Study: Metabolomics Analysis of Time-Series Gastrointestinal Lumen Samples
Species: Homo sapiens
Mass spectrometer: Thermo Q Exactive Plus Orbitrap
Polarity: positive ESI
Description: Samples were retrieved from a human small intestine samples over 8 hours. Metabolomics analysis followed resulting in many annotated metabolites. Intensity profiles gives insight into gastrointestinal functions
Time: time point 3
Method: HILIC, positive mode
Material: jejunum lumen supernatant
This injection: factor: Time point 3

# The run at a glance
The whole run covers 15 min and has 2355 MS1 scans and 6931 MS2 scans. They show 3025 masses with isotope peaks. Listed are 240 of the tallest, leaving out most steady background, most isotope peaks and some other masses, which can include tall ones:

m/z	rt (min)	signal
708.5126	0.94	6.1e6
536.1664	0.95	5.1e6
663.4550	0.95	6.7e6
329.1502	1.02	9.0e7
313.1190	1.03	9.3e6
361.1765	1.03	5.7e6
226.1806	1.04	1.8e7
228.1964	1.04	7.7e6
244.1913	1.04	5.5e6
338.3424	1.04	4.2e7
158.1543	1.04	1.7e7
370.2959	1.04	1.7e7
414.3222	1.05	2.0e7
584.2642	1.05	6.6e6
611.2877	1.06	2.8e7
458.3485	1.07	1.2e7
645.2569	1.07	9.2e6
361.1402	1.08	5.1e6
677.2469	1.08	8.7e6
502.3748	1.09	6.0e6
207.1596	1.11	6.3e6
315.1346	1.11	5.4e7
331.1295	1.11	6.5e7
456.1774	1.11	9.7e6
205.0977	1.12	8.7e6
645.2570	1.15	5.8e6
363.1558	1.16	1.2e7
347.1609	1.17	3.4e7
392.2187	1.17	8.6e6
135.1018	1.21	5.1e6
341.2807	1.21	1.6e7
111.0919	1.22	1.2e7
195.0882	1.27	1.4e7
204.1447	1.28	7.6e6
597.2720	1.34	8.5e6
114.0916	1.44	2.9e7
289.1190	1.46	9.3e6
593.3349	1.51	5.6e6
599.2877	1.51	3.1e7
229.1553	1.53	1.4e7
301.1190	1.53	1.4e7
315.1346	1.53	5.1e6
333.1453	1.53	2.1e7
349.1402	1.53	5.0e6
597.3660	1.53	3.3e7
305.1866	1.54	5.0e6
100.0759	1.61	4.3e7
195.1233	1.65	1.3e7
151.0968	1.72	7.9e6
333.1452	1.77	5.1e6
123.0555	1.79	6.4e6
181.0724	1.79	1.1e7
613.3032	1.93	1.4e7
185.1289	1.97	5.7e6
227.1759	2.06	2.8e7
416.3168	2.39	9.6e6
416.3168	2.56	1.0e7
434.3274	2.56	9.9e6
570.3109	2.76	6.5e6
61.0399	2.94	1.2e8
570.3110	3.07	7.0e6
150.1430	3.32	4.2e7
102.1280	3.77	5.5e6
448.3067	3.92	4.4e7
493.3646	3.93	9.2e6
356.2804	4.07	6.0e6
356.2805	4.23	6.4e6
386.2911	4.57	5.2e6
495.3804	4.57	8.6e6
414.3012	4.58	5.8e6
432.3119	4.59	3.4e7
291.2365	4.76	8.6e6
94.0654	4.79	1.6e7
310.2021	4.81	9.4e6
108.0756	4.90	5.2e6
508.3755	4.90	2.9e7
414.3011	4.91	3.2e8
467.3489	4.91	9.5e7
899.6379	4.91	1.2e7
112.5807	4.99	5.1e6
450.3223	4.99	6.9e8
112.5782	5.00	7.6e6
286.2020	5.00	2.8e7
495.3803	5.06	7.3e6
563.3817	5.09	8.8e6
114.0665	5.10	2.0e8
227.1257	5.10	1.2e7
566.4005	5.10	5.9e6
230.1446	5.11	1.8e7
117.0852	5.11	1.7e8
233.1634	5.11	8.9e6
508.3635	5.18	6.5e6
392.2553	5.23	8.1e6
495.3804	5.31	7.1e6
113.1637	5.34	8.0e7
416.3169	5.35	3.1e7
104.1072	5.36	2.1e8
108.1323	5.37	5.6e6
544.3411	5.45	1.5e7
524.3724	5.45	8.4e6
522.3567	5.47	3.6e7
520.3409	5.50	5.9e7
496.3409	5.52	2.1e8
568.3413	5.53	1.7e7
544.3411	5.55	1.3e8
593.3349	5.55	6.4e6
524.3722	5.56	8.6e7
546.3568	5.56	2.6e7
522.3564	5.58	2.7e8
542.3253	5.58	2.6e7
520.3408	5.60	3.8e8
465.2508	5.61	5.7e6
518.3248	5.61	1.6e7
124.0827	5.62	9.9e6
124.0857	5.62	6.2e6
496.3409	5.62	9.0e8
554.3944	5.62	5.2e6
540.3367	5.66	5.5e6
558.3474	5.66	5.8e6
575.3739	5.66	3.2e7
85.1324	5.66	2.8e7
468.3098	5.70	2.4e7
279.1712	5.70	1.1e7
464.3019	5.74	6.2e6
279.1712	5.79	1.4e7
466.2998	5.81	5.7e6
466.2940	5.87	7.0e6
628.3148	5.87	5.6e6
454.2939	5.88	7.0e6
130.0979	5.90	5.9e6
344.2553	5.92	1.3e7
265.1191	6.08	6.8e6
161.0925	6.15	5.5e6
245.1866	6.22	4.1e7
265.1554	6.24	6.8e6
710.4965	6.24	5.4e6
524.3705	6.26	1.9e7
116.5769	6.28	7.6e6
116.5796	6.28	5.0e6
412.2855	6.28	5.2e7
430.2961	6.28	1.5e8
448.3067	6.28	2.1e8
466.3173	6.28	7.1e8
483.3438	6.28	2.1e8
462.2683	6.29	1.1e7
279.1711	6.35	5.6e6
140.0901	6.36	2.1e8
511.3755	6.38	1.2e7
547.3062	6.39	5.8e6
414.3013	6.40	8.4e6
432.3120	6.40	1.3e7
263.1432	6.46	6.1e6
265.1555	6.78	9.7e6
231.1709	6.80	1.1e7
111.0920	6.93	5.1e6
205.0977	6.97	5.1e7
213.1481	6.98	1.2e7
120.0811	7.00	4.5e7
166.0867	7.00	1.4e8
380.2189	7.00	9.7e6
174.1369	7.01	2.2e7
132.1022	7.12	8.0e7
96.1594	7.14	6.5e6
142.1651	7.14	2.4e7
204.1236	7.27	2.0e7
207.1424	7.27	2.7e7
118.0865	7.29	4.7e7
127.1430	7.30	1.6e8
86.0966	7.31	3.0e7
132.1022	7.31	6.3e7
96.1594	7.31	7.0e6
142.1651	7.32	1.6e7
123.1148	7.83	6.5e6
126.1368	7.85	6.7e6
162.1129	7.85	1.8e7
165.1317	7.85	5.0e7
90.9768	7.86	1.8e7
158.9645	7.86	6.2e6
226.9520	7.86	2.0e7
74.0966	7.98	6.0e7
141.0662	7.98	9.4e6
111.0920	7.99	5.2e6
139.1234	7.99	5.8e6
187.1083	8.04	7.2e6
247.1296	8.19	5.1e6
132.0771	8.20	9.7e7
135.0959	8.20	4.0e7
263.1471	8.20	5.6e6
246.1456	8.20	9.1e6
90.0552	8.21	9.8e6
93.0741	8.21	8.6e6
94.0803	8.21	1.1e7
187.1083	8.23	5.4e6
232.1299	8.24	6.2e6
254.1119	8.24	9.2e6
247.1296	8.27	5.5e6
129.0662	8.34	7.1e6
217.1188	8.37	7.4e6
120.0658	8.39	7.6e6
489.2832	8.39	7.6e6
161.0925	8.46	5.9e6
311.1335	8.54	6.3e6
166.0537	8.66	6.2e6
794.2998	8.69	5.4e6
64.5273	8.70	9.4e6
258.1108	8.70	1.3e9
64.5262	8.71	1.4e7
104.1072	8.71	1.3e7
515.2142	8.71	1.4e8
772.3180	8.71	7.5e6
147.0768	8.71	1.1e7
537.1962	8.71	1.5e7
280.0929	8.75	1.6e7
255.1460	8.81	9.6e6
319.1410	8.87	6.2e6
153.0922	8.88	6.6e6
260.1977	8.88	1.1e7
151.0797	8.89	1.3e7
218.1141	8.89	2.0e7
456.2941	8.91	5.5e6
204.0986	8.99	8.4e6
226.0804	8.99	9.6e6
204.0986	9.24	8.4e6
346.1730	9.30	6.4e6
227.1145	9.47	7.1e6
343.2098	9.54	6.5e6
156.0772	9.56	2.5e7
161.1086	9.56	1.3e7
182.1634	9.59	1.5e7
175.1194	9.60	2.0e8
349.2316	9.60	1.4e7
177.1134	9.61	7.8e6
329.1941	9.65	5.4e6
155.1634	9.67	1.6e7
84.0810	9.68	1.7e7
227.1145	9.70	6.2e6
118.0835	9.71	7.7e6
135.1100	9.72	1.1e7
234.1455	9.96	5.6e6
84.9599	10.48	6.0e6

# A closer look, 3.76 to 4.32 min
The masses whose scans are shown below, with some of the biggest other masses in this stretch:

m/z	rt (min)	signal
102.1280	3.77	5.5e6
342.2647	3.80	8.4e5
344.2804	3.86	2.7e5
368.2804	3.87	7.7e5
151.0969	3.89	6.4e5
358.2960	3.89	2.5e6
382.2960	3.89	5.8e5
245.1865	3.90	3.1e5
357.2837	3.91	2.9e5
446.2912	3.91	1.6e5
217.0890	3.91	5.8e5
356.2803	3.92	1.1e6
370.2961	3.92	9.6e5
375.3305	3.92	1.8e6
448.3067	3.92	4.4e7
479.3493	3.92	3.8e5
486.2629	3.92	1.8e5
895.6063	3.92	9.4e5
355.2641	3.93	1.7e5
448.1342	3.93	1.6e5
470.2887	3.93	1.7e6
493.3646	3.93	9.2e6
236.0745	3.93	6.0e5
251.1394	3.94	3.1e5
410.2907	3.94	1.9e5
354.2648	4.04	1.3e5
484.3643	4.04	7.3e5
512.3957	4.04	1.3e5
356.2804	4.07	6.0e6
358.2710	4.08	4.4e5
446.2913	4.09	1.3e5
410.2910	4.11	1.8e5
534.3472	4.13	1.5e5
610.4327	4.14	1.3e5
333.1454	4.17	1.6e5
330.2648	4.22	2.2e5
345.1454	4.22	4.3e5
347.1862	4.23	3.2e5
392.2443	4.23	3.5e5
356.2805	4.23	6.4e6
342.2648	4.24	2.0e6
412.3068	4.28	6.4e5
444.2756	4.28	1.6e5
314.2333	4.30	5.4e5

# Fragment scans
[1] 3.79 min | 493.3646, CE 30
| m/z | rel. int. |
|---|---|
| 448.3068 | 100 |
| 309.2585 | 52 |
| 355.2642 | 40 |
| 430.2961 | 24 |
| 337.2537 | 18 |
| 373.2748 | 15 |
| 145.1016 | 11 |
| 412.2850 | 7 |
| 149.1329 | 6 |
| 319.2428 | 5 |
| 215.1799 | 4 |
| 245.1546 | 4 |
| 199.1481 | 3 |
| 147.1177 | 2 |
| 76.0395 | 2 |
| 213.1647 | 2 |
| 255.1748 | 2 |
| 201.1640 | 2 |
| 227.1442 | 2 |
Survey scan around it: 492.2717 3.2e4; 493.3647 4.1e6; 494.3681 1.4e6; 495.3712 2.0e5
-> C28H49N2O5+; most likely C28H45NO5 as [M+NH4]+. No structure assigned. (p = 0.81).
Assigned peaks:
- 145.1016 C11H13+
- 149.1329 C11H17+
- 373.2748 C24H37O3+
- 412.2850 C26H38NO3+
- 430.2961 C26H40NO4+
- 448.3068 C26H42NO5+

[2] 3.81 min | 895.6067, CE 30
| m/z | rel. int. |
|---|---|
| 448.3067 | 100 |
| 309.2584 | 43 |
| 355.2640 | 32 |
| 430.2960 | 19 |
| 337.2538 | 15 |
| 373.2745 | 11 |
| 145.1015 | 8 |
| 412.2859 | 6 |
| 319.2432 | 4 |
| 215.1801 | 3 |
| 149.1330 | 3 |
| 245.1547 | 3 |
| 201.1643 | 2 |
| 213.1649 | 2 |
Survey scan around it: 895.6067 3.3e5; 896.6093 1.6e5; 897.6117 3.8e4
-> Best ion formula, uncertain: C52H83N2O10+. (p = 0.89). Class: Steroids and steroid derivatives.
Assigned peaks:
- 145.1015 C11H13+
- 309.2584 C23H33+
- 337.2538 C24H33O+
- 355.2640 C24H35O2+
- 373.2745 C24H37O3+
- 412.2859 C26H38NO3+
- 430.2960 C26H40NO4+
- 448.3067 C26H42NO5+

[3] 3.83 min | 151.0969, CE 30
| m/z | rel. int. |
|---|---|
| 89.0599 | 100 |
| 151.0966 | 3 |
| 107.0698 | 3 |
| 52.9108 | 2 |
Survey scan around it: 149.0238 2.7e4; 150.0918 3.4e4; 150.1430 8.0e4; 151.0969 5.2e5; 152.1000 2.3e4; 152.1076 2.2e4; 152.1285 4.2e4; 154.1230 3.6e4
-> C6H15O4+; most likely C6H14O4 as [M+H]+. No structure assigned. (p = 0.77).
Assigned peaks:
- 89.0599 C4H9O2+
- 151.0966 C6H15O4+ precursor
Chance of each structure for C6H14O4 [M+H]+:
- 0.41 Triethylene glycol, OCCOCCOCCO
- 0.59 none of these

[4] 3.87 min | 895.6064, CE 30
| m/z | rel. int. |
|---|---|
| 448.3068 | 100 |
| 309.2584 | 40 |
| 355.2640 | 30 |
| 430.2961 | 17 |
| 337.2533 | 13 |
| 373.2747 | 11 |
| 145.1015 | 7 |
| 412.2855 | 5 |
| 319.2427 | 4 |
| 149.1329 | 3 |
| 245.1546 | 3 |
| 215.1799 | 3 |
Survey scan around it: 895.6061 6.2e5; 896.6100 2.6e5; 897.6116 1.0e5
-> Best ion formula, uncertain: C52H83N2O10+. (p = 0.89).
Assigned peaks:
- 145.1015 C11H13+
- 309.2584 C23H33+
- 337.2533 C24H33O+
- 355.2640 C24H35O2+
- 373.2747 C24H37O3+
- 412.2855 C26H38NO3+
- 430.2961 C26H40NO4+
- 448.3068 C26H42NO5+

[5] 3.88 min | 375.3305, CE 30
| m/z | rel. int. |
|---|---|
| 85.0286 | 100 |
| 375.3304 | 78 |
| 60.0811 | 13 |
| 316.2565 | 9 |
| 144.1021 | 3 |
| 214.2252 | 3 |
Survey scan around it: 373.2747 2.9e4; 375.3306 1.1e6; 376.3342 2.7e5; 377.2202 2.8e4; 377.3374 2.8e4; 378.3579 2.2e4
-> Small ions: 85.0286 C4H5O2+, 60.0811 C3H10N+. Often a marker: 85.0286 (the acylcarnitine marker); isomers are possible. No formula scored well. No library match.

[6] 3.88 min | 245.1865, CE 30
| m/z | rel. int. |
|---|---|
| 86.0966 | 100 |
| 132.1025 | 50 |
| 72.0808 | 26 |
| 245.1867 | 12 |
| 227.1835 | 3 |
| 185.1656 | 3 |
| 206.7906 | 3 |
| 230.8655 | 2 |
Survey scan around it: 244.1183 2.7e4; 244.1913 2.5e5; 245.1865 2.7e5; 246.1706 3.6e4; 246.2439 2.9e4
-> C12H25N2O3+; most likely C12H24N2O3 as [M+H]+. No structure assigned. (p = 0.94). Class: Carboxylic acids and derivatives.
Assigned peaks:
- 72.0808 C4H10N+
- 86.0966 C5H12N+
- 132.1025 C6H14NO2+
- 245.1867 C12H25N2O3+ precursor
Chance of each structure for C12H24N2O3 [M+H]+:
- 0.06 Isoleucylisoleucine, CCC(C)C(N)C(=O)NC(C(=O)O)C(C)CC
- 0.05 Leucylleucine, CC(C)CC(N)C(=O)NC(CC(C)C)C(=O)O
- 0.05 H-Leu-Ile-OH, CCC(C)C(NC(=O)C(N)CC(C)C)C(=O)O
- 0.04 H-Ile-Leu-OH, CCC(C)C(N)C(=O)NC(CC(C)C)C(=O)O
- 0.80 none of these

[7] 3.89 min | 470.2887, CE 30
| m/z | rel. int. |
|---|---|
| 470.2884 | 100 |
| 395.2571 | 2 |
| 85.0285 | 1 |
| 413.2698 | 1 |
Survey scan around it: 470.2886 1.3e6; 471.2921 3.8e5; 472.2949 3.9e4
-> Best ion formula, uncertain: C26H41NNaO5+. A better scan would help confirm this. (p = 0.86).
Assigned peaks:
- 85.0285 C4H5O2+
- 395.2571 C24H36NaO3+
- 413.2698 C26H37O4+
- 470.2884 C26H41NNaO5+ precursor
Chance of each structure for C26H41NO5 [M+Na]+:
- 0.08 CC(CCC(=O)NCC(=O)O)C1CCC2C3C(O)CC4CC(=O)CCC4(C)C3CCC12C (in silico)
- 0.05 7-oxo-glycolithocholate, CC(CCC(=O)NCC(=O)O)C1CCC2C3C(=O)CC4CC(O)CCC4(C)C3CCC12C
- 0.03 CC(CCC(=O)NCC(=O)O)C1CCC2C3CCC4CC(O)CCC4(C)C3CC(=O)C12C (in silico)
- 0.84 none of these

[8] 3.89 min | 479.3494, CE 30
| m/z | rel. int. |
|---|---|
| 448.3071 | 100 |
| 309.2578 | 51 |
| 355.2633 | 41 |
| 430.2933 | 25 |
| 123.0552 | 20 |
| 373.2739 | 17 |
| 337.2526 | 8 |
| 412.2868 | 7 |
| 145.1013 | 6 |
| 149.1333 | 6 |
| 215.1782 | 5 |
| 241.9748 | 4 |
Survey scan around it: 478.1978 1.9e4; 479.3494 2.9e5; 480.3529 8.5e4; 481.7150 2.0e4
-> Best ion formula, uncertain: C27H47N2O5+. (p = 0.66). Class: Steroids and steroid derivatives.
Assigned peaks:
- 123.0552 C6H7N2O+
- 145.1013 C11H13+
- 149.1333 C11H17+
- 337.2526 C24H33O+
- 355.2633 C24H35O2+
- 373.2739 C24H37O3+
- 412.2868 C26H38NO3+
- 448.3071 C26H42NO5+

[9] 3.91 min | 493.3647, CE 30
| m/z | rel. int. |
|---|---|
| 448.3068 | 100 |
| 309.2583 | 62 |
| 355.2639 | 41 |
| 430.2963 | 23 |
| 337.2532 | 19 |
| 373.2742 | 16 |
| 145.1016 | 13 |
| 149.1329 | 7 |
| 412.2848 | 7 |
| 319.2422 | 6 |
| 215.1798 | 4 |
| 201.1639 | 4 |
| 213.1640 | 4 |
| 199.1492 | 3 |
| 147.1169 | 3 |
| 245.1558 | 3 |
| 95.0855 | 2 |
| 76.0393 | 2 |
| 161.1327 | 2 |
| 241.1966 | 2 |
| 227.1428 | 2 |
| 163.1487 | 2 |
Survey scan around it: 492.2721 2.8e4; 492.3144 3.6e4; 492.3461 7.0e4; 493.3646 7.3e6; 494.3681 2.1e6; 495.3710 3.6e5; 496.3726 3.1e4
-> C28H49N2O5+; most likely C28H45NO5 as [M+NH4]+. No structure assigned. (p = 0.81).
Assigned peaks:
- 145.1016 C11H13+
- 149.1329 C11H17+
- 215.1798 C16H23+
- 373.2742 C24H37O3+
- 412.2848 C26H38NO3+
- 430.2963 C26H40NO4+
- 448.3068 C26H42NO5+

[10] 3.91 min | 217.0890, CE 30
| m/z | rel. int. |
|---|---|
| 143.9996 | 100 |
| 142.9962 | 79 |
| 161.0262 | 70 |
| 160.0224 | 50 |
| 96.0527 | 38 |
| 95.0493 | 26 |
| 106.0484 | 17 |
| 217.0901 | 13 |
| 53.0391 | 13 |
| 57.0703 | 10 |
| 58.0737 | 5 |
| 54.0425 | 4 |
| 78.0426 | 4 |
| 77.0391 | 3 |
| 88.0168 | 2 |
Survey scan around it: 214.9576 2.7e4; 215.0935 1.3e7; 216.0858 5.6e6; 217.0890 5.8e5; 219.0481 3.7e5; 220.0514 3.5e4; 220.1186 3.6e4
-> Reads as magnesium adduct ion (MgC4H16N3O4Na+). (p = 0.55)

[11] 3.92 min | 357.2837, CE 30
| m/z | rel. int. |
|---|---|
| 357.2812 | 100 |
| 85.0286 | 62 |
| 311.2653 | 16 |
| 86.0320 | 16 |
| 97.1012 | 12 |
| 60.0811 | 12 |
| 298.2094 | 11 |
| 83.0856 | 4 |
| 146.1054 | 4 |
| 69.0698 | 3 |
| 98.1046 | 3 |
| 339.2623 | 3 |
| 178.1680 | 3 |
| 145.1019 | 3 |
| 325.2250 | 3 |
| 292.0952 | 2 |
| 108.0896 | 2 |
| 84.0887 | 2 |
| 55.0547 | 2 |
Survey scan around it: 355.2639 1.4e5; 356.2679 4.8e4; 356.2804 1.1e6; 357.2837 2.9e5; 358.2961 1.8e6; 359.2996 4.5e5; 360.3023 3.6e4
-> Likely the lipid CAR 13:1 (C20H37NO4, [M+H]+). What was isolated is the M+1 isotope of that ion. (p = 0.80)

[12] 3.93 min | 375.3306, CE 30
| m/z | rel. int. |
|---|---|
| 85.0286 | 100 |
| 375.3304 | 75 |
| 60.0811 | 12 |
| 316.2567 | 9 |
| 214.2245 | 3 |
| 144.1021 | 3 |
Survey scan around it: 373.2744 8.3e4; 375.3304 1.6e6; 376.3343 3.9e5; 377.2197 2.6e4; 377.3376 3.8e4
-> Small ions: 85.0286 C4H5O2+, 60.0811 C3H10N+. Often a marker: 85.0286 (the acylcarnitine marker); isomers are possible. No formula scored well. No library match.

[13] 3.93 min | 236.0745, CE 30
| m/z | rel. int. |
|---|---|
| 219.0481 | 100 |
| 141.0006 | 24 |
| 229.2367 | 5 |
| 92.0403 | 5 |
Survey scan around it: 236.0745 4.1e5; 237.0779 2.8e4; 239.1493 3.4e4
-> Best ion formula, uncertain: C12H14NO2S+. (p = 0.68).
Assigned peaks:
- 141.0006 C6H5O2S+
- 219.0481 C12H11O2S+

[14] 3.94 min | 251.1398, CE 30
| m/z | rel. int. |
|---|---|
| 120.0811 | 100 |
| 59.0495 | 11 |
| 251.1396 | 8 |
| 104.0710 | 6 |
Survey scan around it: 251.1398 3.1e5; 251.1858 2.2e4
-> Ion formula C13H19N2O3+; adduct and structure open. (p = 0.97).
Assigned peaks:
- 59.0495 C3H7O+
- 104.0710 C4H10NO2+
- 120.0811 C8H10N+
- 251.1396 C13H19N2O3+ precursor
Chance of each structure for C13H18N2O3 [M+H]+:
- 0.19 COC(=O)C(C)NC(=O)C(N)Cc1ccccc1
- 0.81 none of these

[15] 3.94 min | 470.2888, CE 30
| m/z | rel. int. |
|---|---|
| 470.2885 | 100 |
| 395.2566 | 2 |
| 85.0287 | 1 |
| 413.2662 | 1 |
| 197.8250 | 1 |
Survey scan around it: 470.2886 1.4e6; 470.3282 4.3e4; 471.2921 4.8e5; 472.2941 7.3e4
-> Best ion formula, uncertain: C26H41NNaO5+. A better scan would help confirm this. (p = 0.86).
Assigned peaks:
- 85.0287 C4H5O2+
- 395.2566 C24H36NaO3+
- 413.2662 C24H38NaO4+
- 470.2885 C26H41NNaO5+ precursor
Chance of each structure for C26H41NO5 [M+Na]+:
- 0.08 CC(CCC(=O)NCC(=O)O)C1CCC2C3C(O)CC4CC(=O)CCC4(C)C3CCC12C (in silico)
- 0.05 7-oxo-glycolithocholate, CC(CCC(=O)NCC(=O)O)C1CCC2C3C(=O)CC4CC(O)CCC4(C)C3CCC12C
- 0.03 CC(CCC(=O)NCC(=O)O)C1CCC2C3CCC4CC(O)CCC4(C)C3CC(=O)C12C (in silico)
- 0.84 none of these

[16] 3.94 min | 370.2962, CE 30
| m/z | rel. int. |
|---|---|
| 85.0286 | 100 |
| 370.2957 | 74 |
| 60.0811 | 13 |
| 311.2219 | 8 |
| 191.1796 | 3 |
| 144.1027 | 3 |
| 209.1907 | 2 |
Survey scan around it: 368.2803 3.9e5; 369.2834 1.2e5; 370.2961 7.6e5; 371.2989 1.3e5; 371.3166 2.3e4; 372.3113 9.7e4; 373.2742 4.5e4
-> C21H40NO4+; most likely C21H40NO4 as [M]+. No structure assigned. (p = 0.89). Class: Fatty Acyls.
Assigned peaks:
- 60.0811 C3H10N+
- 85.0286 C4H5O2+
- 311.2219 C18H31O4+
- 370.2957 C21H40NO4+ precursor

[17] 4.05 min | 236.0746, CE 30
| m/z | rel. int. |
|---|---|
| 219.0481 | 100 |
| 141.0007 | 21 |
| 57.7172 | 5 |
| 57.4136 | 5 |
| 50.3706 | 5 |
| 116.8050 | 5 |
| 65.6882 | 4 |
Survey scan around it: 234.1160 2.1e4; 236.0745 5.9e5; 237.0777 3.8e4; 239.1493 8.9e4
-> Best structure, with high confidence: Diphenylsulfone, O=S(=O)(c1ccccc1)c1ccccc1 (C12H10O2S, [M+NH4]+). (p = 0.95). Class: Benzene and substituted derivatives.
Assigned peaks:
- 141.0007 C6H5O2S+
- 219.0481 C12H11O2S+
Chance of each structure for C12H10O2S [M+NH4]+:
- 0.95 Diphenylsulfone, O=S(=O)(c1ccccc1)c1ccccc1
- 0.05 none of these

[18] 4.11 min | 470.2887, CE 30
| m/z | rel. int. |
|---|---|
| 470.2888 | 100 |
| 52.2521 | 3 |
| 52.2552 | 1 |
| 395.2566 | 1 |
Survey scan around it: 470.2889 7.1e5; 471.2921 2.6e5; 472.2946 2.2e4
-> Ion formula C26H41NNaO5+; adduct and structure open. A better scan would help confirm this.

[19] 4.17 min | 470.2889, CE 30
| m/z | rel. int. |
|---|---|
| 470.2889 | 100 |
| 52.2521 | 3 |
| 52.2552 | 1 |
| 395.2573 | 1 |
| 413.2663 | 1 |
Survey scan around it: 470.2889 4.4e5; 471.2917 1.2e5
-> C26H41NNaO5+; most likely C26H41NO5 as [M+Na]+. No structure assigned.

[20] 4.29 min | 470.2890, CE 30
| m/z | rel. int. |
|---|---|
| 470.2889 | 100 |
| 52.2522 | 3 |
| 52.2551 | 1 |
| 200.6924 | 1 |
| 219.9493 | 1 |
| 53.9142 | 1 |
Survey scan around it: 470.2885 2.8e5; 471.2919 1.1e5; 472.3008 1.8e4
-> Best ion formula, uncertain: C26H41NNaO5+. A better scan would help confirm this.

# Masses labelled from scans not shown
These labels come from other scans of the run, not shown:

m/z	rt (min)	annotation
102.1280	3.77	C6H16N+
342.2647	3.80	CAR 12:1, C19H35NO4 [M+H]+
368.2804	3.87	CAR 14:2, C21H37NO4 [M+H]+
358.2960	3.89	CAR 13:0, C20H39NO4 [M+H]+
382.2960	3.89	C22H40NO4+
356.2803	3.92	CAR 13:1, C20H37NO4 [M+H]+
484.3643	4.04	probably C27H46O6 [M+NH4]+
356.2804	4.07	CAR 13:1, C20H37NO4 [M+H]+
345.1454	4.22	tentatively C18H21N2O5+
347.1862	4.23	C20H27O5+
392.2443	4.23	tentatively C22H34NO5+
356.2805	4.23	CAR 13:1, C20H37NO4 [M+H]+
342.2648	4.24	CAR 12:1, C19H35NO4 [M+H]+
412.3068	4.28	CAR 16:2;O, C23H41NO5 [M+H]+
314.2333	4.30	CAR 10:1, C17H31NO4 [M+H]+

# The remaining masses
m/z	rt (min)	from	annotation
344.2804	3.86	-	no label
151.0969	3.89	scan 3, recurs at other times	probably C6H14O4 [M+H]+ (perhaps background, or a peak's tail)
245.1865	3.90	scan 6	probably C12H24N2O3 [M+H]+
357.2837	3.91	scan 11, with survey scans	probably an isotope peak of 356.2803
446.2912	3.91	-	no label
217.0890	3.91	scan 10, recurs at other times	probably a magnesium adduct ion (perhaps background, or a peak's tail)
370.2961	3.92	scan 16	probably C21H40NO4 [M]+
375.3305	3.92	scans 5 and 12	no label
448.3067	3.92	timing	probably [M+H]+ of the molecule that gives 470.2887 (C26H41NO5)
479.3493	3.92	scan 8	tentatively C27H47N2O5+
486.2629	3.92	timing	probably [M+K]+ of the molecule that gives 470.2887 (C26H41NO5)
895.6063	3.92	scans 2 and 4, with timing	probably [2M+H]+ of the molecule that gives 470.2887 (C26H41NO5)
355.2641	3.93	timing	probably an in-source fragment of the molecule that gives 479.3493 (tentatively C27H47N2O5+)
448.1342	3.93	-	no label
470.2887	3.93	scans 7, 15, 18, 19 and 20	probably C26H41NO5 [M+Na]+
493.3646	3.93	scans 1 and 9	probably C28H45NO5 [M+NH4]+
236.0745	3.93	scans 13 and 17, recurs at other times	Diphenylsulfone, C12H10O2S [M+NH4]+, usually a lab contaminant (perhaps background, or a peak's tail)
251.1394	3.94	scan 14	C13H19N2O3+
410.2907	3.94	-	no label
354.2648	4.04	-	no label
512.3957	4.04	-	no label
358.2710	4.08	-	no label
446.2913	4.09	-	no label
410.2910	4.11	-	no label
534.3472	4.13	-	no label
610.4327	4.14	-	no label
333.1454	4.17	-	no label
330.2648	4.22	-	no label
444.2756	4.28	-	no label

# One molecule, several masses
- At 3.93 min, 4 masses probably come from one molecule, C26H41NO5: 470.2887 [M+Na]+, 448.3067 [M+H]+, 486.2629 [M+K]+ and 895.6063 [2M+H]+.